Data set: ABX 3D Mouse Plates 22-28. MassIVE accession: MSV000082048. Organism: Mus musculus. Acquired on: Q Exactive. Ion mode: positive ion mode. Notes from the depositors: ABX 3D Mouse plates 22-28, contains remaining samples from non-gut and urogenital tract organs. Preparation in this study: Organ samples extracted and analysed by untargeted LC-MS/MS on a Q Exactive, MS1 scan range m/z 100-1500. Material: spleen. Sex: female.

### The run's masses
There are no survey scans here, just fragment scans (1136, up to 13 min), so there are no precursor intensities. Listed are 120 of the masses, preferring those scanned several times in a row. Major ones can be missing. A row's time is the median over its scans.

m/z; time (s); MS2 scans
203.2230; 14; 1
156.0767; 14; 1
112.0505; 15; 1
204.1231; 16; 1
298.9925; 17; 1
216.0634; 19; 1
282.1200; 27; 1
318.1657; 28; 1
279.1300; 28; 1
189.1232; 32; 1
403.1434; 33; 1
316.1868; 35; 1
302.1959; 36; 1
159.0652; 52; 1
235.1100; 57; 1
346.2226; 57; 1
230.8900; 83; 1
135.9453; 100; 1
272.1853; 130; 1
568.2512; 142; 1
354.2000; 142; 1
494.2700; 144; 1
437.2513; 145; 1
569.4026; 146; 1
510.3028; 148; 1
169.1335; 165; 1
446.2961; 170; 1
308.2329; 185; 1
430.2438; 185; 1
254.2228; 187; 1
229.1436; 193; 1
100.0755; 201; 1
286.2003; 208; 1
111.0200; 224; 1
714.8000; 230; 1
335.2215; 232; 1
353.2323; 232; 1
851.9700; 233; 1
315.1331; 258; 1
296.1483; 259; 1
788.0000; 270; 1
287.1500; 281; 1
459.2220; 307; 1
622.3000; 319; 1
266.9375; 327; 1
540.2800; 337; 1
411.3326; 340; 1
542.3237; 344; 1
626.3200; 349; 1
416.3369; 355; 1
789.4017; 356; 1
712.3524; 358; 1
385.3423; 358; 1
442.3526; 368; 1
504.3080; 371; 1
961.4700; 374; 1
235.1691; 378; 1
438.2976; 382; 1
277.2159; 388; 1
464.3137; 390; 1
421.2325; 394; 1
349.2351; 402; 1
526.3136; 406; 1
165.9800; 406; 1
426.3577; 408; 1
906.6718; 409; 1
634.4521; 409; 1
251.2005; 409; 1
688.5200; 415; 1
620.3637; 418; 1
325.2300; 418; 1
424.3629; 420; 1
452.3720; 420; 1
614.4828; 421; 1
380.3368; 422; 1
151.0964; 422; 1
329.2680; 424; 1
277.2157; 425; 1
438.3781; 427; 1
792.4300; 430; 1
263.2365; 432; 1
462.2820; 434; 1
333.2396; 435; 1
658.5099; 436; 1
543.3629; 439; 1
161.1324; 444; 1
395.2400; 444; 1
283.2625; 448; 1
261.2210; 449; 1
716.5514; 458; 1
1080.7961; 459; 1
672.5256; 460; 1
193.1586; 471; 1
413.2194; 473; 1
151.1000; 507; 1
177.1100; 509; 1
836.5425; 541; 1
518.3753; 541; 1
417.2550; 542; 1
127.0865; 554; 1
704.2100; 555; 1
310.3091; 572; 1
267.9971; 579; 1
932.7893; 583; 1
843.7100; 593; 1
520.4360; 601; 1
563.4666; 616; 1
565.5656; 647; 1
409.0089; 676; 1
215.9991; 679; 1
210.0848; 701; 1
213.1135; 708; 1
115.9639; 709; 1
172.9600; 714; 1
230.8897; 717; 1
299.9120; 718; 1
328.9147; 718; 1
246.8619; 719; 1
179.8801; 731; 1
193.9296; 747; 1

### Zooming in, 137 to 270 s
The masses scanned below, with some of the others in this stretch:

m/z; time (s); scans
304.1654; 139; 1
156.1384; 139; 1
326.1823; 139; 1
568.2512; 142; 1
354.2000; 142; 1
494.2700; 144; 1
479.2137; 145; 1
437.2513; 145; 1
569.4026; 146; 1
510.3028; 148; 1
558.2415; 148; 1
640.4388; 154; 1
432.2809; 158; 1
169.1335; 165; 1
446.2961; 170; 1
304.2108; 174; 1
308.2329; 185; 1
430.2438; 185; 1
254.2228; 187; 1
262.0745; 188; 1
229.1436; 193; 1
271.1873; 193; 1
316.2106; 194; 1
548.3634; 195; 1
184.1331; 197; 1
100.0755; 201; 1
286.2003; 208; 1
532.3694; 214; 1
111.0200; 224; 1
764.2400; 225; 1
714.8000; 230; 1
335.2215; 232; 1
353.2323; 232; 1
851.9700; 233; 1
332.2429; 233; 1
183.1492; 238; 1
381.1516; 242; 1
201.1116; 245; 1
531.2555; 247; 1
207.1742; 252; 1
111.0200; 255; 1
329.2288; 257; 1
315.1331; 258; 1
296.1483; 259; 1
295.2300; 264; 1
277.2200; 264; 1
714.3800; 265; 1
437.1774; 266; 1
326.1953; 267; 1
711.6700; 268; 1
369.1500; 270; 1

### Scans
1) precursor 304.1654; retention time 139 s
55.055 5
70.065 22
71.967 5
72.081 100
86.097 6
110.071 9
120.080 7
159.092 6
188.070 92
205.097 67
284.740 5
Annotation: C16H21N3O3, seen as [M+H]+. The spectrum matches Val-trp, CC(C)C(N)C(=O)NC(Cc1c[nH]c2ccccc12)C(=O)O (MSI level 2). Belongs to Organic acids and derivatives / Carboxylic acids and derivatives.
Peak assignments: 55.055: C4H7+; 70.065: C4H8N+; 72.081: C4H10N+ valine immonium; 86.097: C5H12N+; 110.071: C5H8N3+; 120.080: C8H10N+; 159.092: C10H11N2+ tryptophan immonium; 188.070: C11H10NO2+ (*C(Cc1c[nH]c2ccccc12)C(=O)O); 205.097: C11H13N2O2+ (*NC(Cc1c[nH]c2ccccc12)C(=O)O)

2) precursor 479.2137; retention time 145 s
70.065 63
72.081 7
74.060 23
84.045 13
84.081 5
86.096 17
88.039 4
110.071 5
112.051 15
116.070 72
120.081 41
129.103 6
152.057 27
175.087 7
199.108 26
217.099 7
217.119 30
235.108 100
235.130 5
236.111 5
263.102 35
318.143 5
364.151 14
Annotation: Ion C22H31N4O8+, likely [M+H]+ of C22H30N4O8; structure open. Class: Polypeptides.
Peak assignments: 70.065: C4H8N+; 72.081: C4H10N+; 74.060: C3H8NO+; 84.045: C4H6NO+; 84.081: C5H10N+; 86.096: C5H12N+; 88.039: C3H6NO2+; 110.071: C5H8N3+; 112.051: C4H6N3O+; 116.070: C5H10NO2+; 120.081: C8H10N+; 129.103: C6H13N2O+; 175.087: C10H11N2O+; 199.108: C9H15N2O3+; 217.119: C9H17N2O4+; 235.108: C12H15N2O3+; 235.130: C9H19N2O5+; 263.102: C13H15N2O4+; 364.151: C17H22N3O6+
Structure candidates for C22H30N4O8 [M+H]+, most likely first: CC(O)C(NC(=O)C(Cc1ccccc1)NC(=O)C(N)CC(=O)O)C(=O)N1CCCC1C(=O)O (in silico), p=0.20; not listed, p=0.80

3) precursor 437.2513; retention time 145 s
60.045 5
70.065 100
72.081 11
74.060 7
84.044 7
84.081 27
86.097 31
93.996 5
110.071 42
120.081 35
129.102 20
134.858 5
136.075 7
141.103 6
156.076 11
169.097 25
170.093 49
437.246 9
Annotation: Small ions: 170.093 C7H12N3O2+, 169.097 C8H13N2O2+, 141.103 C7H13N2O+, 129.102 C6H13N2O+, 120.081 C8H10N+, 110.071 C5H8N3+, 86.097 C5H12N+, 84.081 C5H10N+, 84.044 C4H6NO+, 74.060 C3H8NO+, 72.081 C4H10N+, 70.065 C4H8N+, 60.045 C2H6NO+. Commonly read as 120.081 (phenylalanine immonium), 110.071 (histidine immonium), 86.097 (leucine or isoleucine immonium), though other structures fit. No confident formula. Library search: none.

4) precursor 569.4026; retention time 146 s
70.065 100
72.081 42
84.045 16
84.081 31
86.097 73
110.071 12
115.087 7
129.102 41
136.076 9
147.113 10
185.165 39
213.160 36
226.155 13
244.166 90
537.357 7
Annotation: Ion C28H53N6O6+, likely [M+H]+ of C28H52N6O6; structure open.
Peak assignments: 70.065: C4H8N+; 72.081: C4H10N+; 84.045: C4H6NO+; 84.081: C5H10N+; 86.097: C5H12N+; 110.071: C5H8N3+; 115.087: C5H11N2O+; 129.102: C6H13N2O+; 136.076: C8H10NO+; 147.113: C6H15N2O2+; 185.165: C10H21N2O+; 213.160: C11H21N2O2+; 226.155: C11H20N3O2+; 244.166: C11H22N3O3+

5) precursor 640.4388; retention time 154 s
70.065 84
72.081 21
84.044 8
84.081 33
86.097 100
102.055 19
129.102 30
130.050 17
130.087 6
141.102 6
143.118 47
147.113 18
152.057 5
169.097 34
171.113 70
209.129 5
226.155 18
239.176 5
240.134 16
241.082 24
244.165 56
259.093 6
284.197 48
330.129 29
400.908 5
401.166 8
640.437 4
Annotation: Ion C31H58N7O7+, likely [M+H]+ of C31H57N7O7; structure open.
Peak assignments: 70.065: C4H8N+; 72.081: C4H10N+; 84.044: C4H6NO+; 84.081: C5H10N+; 86.097: C5H12N+; 102.055: C4H8NO2+; 129.102: C6H13N2O+; 130.050: C5H8NO3+; 130.087: C6H12NO2+; 141.102: C7H13N2O+; 143.118: C7H15N2O+; 147.113: C6H15N2O2+; 152.057: C5H6N5O+; 169.097: C8H13N2O2+; 171.113: C8H15N2O2+; 209.129: C11H17N2O2+; 226.155: C11H20N3O2+; 239.176: C13H23N2O2+; 240.134: C11H18N3O3+; 241.082: C10H13N2O5+; 244.165: C11H22N3O3+; 284.197: C14H26N3O3+; 640.437: C31H58N7O7+ (precursor)

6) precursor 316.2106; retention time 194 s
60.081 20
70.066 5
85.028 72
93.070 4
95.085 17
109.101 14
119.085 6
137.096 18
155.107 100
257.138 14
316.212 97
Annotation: Fragments are those of a acylcarnitine. Mass fits CAR 9:1;O, C16H29NO5, as [M+H]+.
Peak assignments: 60.081: C3H10N+; 70.066: C4H8N+; 85.028: C4H5O2+; 93.070: C7H9+; 95.085: C7H11+; 109.101: C8H13+; 119.085: C9H11+; 137.096: C9H13O+; 155.107: C9H15O2+; 257.138: C13H21O5+ loss of C3H9N; 316.212: C16H30NO5+ (precursor)

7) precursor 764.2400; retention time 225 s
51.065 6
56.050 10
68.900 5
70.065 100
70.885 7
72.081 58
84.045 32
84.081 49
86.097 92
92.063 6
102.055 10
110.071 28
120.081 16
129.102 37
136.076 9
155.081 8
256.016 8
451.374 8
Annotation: Small ions: 155.081 C7H11N2O2+, 136.076 C8H10NO+, 129.102 C6H13N2O+, 120.081 C8H10N+, 110.071 C5H8N3+, 102.055 C4H8NO2+, 86.097 C5H12N+, 84.081 C5H10N+, 84.045 C4H6NO+, 72.081 C4H10N+, 70.065 C4H8N+, 56.050 C3H6N+. Commonly read as 120.081 (phenylalanine immonium), 110.071 (histidine immonium), 86.097 (leucine or isoleucine immonium), though other structures fit. No confident formula. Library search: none.

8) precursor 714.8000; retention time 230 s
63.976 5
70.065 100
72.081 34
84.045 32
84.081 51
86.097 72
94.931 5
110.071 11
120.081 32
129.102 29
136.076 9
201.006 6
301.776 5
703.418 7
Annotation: Small ions: 136.076 C8H10NO+, 129.102 C6H13N2O+, 120.081 C8H10N+, 110.071 C5H8N3+, 86.097 C5H12N+, 84.081 C5H10N+, 84.045 C4H6NO+, 72.081 C4H10N+, 70.065 C4H8N+. Commonly read as 120.081 (phenylalanine immonium), 86.097 (leucine or isoleucine immonium), 84.081 (lysine or pipecolate immonium), though other structures fit. No confident formula. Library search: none.

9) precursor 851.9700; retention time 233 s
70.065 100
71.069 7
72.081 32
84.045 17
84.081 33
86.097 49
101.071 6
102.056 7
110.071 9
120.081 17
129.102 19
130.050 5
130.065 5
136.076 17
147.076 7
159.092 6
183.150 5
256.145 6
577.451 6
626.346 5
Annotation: Small ions: 159.092 C10H11N2+, 147.076 C5H11N2O3+, 136.076 C8H10NO+, 129.102 C6H13N2O+, 120.081 C8H10N+, 110.071 C5H8N3+, 102.056 C4H8NO2+, 101.071 C4H9N2O+, 86.097 C5H12N+, 84.081 C5H10N+, 84.045 C4H6NO+, 72.081 C4H10N+, 70.065 C4H8N+. Commonly read as 136.076 (tyrosine immonium), 120.081 (phenylalanine immonium), 86.097 (leucine or isoleucine immonium), though other structures fit. No confident formula. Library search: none.

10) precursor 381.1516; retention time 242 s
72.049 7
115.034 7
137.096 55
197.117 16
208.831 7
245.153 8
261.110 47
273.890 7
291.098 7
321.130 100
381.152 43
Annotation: Ion C17H26NaO8+, likely [M+Na]+ of C17H26O8; structure open. Class: Carboxylic acids and derivatives.
Peak assignments: 137.096: C9H13O+; 197.117: C11H17O3+; 261.110: C13H18NaO4+; 321.130: C15H22NaO6+ loss of C2H4O2; 381.152: C17H26NaO8+ (precursor)
Structure candidates for C17H26O8 [M+Na]+, most likely first: CCC(=O)C(OC(C)=O)C1OC(C)C(C)C(OC(C)=O)C1OC(C)=O, p=0.07; CCC1CC(COC(C)=O)C(OC(C)=O)C(OC(C)=O)C1OC(C)=O, p=0.06; not listed, p=0.87

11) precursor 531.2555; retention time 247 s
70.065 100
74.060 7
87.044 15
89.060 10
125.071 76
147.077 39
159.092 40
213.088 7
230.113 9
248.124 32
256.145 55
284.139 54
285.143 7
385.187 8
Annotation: Ion C25H35N6O7+, likely [M+H]+ of C25H34N6O7; structure open. Class: Polypeptides.
Peak assignments: 70.065: C4H8N+; 74.060: C3H8NO+; 87.044: C4H7O2+; 125.071: C6H9N2O+; 147.077: C5H11N2O3+; 159.092: C10H11N2+; 230.113: C9H16N3O4+; 248.124: C9H18N3O5+; 256.145: C15H18N3O+; 284.139: C16H18N3O2+; 385.187: C20H25N4O4+
Structure candidates for C25H34N6O7 [M+H]+, most likely first: CC(O)C(NC(=O)C(Cc1c[nH]c2ccccc12)NC(=O)C1CCCN1)C(=O)NC(CCC(N)=O)C(=O)O (in silico), p=0.16; NC(=O)CCC(NC(=O)C(CCO)NC(=O)C(Cc1c[nH]c2ccccc12)NC(=O)C1CCCN1)C(=O)O (in silico), p=0.04; not listed, p=0.80

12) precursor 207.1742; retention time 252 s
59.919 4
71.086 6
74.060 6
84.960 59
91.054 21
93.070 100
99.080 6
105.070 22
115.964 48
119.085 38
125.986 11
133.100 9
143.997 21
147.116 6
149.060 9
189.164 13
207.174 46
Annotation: Ion formula C14H23O+; adduct and structure open.
Peak assignments: 71.086: C5H11+; 91.054: C7H7+; 93.070: C7H9+; 99.080: C6H11O+; 105.070: C8H9+; 119.085: C9H11+ loss of C5H12O; 133.100: C10H13+ loss of C4H10O; 147.116: C11H15+ loss of C3H8O; 189.164: C14H21+ loss of H2O; 207.174: C14H23O+ (precursor)

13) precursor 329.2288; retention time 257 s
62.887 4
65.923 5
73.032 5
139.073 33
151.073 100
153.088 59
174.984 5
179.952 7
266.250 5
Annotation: No confident formula. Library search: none.

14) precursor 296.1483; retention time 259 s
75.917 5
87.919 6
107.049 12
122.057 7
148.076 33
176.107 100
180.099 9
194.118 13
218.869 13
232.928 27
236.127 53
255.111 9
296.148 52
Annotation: Losses from the precursor: C2H4O2 to 236.127. Tentative formulas, best first: C15H22NO5+, score 0.58. Under C15H22NO5+: peaks explained: 236.127 C13H18NO3+, 194.118 C11H16NO2+, 176.107 C11H14NO+, 148.076 C9H10NO+, 107.049 C7H7O+. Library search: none.

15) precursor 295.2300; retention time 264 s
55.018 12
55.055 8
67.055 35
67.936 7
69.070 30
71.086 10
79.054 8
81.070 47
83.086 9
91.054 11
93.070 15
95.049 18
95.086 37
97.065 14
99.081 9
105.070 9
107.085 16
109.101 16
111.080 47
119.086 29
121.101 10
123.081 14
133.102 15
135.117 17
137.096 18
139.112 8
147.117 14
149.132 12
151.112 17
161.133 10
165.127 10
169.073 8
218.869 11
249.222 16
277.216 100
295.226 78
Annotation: Small ions: 95.086 C7H11+, 95.049 C6H7O+, 93.070 C7H9+, 91.054 C7H7+, 83.086 C6H11+, 81.070 C6H9+, 79.054 C6H7+, 71.086 C5H11+, 69.070 C5H9+, 67.055 C5H7+, 55.055 C4H7+, 55.018 C3H3O+. No confident formula. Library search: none.

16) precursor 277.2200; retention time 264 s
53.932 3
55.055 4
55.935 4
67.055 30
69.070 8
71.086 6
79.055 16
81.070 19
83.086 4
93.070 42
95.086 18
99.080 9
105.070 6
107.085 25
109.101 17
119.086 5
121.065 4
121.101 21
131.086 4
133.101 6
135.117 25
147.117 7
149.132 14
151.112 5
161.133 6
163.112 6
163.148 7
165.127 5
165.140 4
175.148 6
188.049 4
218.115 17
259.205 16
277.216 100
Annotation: Small ions: 71.086 C5H11+, 69.070 C5H9+, 67.055 C5H7+, 55.055 C4H7+. No confident formula. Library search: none.

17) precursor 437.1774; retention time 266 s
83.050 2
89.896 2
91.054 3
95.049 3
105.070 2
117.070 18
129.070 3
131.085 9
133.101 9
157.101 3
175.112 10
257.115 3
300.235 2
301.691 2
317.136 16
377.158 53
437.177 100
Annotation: Ion C20H30NaO9+, likely [M+Na]+ of C20H30O9; structure open.
Peak assignments: 83.050: C5H7O+; 91.054: C7H7+; 95.049: C6H7O+; 105.070: C8H9+; 117.070: C9H9+; 129.070: C10H9+; 131.085: C10H11+; 133.101: C10H13+; 157.101: C12H13+; 175.112: C12H15O+; 257.115: C14H18NaO3+; 317.136: C16H22NaO5+; 377.158: C18H26NaO7+ loss of C2H4O2; 437.177: C20H30NaO9+ (precursor)

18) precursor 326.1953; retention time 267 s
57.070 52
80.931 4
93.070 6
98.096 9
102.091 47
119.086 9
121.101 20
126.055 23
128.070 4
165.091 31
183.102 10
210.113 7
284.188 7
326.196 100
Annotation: Ion formula C17H28NO5+; adduct and structure open.
Peak assignments: 57.070: C4H9+; 93.070: C7H9+; 98.096: C6H12N+; 102.091: C5H12NO+; 119.086: C9H11+; 121.101: C9H13+; 126.055: C6H8NO2+; 128.070: C6H10NO2+; 165.091: C10H13O2+; 183.102: C10H15O3+; 210.113: C11H16NO3+; 326.196: C17H28NO5+ (precursor)

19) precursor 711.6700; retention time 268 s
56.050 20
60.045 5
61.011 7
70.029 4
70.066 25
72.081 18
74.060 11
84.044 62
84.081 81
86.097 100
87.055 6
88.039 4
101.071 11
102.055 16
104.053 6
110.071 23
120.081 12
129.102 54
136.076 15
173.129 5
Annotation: Small ions: 136.076 C8H10NO+, 129.102 C6H13N2O+, 120.081 C8H10N+, 110.071 C5H8N3+, 102.055 C4H8NO2+, 101.071 C4H9N2O+, 87.055 C3H7N2O+, 86.097 C5H12N+, 84.081 C5H10N+, 84.044 C4H6NO+, 74.060 C3H8NO+, 72.081 C4H10N+, 70.066 C4H8N+, 56.050 C3H6N+. Commonly read as 136.076 (tyrosine immonium), 110.071 (histidine immonium), 86.097 (leucine or isoleucine immonium), though other structures fit. No confident formula. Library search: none.

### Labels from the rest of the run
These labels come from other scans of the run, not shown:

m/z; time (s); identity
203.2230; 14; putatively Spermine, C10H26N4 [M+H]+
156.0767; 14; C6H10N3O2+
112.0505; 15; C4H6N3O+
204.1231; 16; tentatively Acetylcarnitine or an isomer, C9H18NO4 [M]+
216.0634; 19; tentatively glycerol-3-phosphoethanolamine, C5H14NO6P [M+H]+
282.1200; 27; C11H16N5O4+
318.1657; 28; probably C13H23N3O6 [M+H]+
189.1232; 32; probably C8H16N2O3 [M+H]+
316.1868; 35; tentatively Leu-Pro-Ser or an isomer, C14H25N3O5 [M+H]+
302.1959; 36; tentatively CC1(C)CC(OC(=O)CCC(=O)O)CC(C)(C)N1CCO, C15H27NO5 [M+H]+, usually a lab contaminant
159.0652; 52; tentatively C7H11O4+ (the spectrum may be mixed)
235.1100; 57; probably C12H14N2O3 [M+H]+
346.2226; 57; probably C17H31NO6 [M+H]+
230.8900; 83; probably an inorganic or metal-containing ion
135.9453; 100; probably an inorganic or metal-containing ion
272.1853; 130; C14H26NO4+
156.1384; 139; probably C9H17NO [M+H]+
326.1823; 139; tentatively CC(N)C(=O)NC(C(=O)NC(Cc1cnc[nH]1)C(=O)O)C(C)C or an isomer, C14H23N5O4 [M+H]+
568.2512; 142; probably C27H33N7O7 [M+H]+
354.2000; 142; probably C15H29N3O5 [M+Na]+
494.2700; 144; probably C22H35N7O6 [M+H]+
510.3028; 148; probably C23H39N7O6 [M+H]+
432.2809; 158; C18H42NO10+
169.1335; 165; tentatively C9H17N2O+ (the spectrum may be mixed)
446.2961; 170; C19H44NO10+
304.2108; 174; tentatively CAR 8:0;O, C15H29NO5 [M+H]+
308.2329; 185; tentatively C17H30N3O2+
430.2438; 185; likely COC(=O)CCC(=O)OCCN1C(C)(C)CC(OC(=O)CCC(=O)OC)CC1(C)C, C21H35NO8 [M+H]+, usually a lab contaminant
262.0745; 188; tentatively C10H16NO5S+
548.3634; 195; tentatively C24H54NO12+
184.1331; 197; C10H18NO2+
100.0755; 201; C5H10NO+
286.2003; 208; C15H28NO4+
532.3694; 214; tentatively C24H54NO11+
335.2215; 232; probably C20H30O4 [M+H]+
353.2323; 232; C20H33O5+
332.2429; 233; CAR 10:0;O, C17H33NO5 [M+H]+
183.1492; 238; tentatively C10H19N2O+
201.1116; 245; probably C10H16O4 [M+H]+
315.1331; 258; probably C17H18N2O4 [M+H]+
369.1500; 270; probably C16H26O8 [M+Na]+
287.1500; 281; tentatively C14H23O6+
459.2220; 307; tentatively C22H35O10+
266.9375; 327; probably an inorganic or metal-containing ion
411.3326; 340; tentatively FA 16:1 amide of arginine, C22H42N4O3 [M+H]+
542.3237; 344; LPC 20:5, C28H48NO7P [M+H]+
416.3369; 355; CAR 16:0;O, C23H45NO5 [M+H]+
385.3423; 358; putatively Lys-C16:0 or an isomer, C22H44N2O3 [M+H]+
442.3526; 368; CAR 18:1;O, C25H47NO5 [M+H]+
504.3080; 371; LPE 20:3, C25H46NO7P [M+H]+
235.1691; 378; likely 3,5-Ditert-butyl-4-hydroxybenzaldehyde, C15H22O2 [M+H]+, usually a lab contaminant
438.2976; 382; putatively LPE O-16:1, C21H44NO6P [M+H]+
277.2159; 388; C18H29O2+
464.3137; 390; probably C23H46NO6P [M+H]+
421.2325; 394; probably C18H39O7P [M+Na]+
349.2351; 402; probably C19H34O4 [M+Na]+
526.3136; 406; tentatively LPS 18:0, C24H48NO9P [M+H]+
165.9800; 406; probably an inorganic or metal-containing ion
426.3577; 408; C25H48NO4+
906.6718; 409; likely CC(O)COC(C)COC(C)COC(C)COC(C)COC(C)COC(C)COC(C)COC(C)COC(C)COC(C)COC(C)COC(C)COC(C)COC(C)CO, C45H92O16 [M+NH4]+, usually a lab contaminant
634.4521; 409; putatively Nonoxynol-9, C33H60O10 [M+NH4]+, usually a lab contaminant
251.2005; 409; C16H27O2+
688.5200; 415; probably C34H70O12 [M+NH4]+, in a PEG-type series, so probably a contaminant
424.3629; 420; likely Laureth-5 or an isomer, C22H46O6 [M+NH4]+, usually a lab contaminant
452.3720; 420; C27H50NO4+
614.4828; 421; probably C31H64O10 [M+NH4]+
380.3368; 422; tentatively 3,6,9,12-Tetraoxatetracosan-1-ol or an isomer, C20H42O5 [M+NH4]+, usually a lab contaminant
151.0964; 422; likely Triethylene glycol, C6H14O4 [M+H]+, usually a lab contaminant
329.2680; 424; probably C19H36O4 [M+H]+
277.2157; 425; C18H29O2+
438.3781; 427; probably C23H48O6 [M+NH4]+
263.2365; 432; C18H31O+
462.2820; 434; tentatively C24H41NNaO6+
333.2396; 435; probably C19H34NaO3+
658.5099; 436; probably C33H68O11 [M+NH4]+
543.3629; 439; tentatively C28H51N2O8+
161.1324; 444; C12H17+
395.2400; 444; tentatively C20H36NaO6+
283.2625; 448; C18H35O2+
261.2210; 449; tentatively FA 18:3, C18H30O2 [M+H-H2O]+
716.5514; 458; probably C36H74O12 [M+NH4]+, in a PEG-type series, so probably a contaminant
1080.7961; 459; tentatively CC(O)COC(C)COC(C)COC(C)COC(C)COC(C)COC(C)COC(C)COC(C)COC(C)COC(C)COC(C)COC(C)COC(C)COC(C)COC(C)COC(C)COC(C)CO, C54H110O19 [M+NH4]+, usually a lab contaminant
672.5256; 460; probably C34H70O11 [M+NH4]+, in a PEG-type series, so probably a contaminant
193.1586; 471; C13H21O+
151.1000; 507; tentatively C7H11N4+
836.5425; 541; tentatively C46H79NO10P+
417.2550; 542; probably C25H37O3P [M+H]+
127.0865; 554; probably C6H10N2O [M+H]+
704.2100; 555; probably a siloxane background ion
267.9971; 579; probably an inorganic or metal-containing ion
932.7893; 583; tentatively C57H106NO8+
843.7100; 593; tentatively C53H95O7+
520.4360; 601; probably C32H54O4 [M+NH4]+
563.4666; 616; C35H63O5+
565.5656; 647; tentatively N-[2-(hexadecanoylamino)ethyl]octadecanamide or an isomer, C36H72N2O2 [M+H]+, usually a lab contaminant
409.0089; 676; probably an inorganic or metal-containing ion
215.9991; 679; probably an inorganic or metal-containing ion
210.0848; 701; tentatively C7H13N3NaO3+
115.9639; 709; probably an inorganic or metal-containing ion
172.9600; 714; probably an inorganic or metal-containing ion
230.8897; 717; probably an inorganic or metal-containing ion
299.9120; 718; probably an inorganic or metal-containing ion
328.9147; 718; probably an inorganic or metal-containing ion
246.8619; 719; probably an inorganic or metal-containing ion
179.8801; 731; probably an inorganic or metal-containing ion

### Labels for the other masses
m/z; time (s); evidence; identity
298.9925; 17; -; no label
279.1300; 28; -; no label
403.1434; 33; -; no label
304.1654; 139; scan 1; putatively Val-trp, C16H21N3O3 [M+H]+
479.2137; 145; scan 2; probably C22H30N4O8 [M+H]+
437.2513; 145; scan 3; no label
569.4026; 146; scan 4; probably C28H52N6O6 [M+H]+
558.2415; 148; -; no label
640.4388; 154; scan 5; probably C31H57N7O7 [M+H]+
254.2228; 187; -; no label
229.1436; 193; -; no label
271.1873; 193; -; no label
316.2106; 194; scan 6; CAR 9:1;O, C16H29NO5 [M+H]+
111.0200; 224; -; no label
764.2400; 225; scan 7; no label
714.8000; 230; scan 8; no label
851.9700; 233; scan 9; no label
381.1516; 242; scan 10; probably C17H26O8 [M+Na]+
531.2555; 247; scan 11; probably C25H34N6O7 [M+H]+
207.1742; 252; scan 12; C14H23O+
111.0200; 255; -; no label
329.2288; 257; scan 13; no label
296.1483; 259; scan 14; no label
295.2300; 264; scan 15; no label
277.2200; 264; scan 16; no label
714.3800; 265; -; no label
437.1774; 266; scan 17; probably C20H30O9 [M+Na]+
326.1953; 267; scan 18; C17H28NO5+
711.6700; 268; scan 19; no label
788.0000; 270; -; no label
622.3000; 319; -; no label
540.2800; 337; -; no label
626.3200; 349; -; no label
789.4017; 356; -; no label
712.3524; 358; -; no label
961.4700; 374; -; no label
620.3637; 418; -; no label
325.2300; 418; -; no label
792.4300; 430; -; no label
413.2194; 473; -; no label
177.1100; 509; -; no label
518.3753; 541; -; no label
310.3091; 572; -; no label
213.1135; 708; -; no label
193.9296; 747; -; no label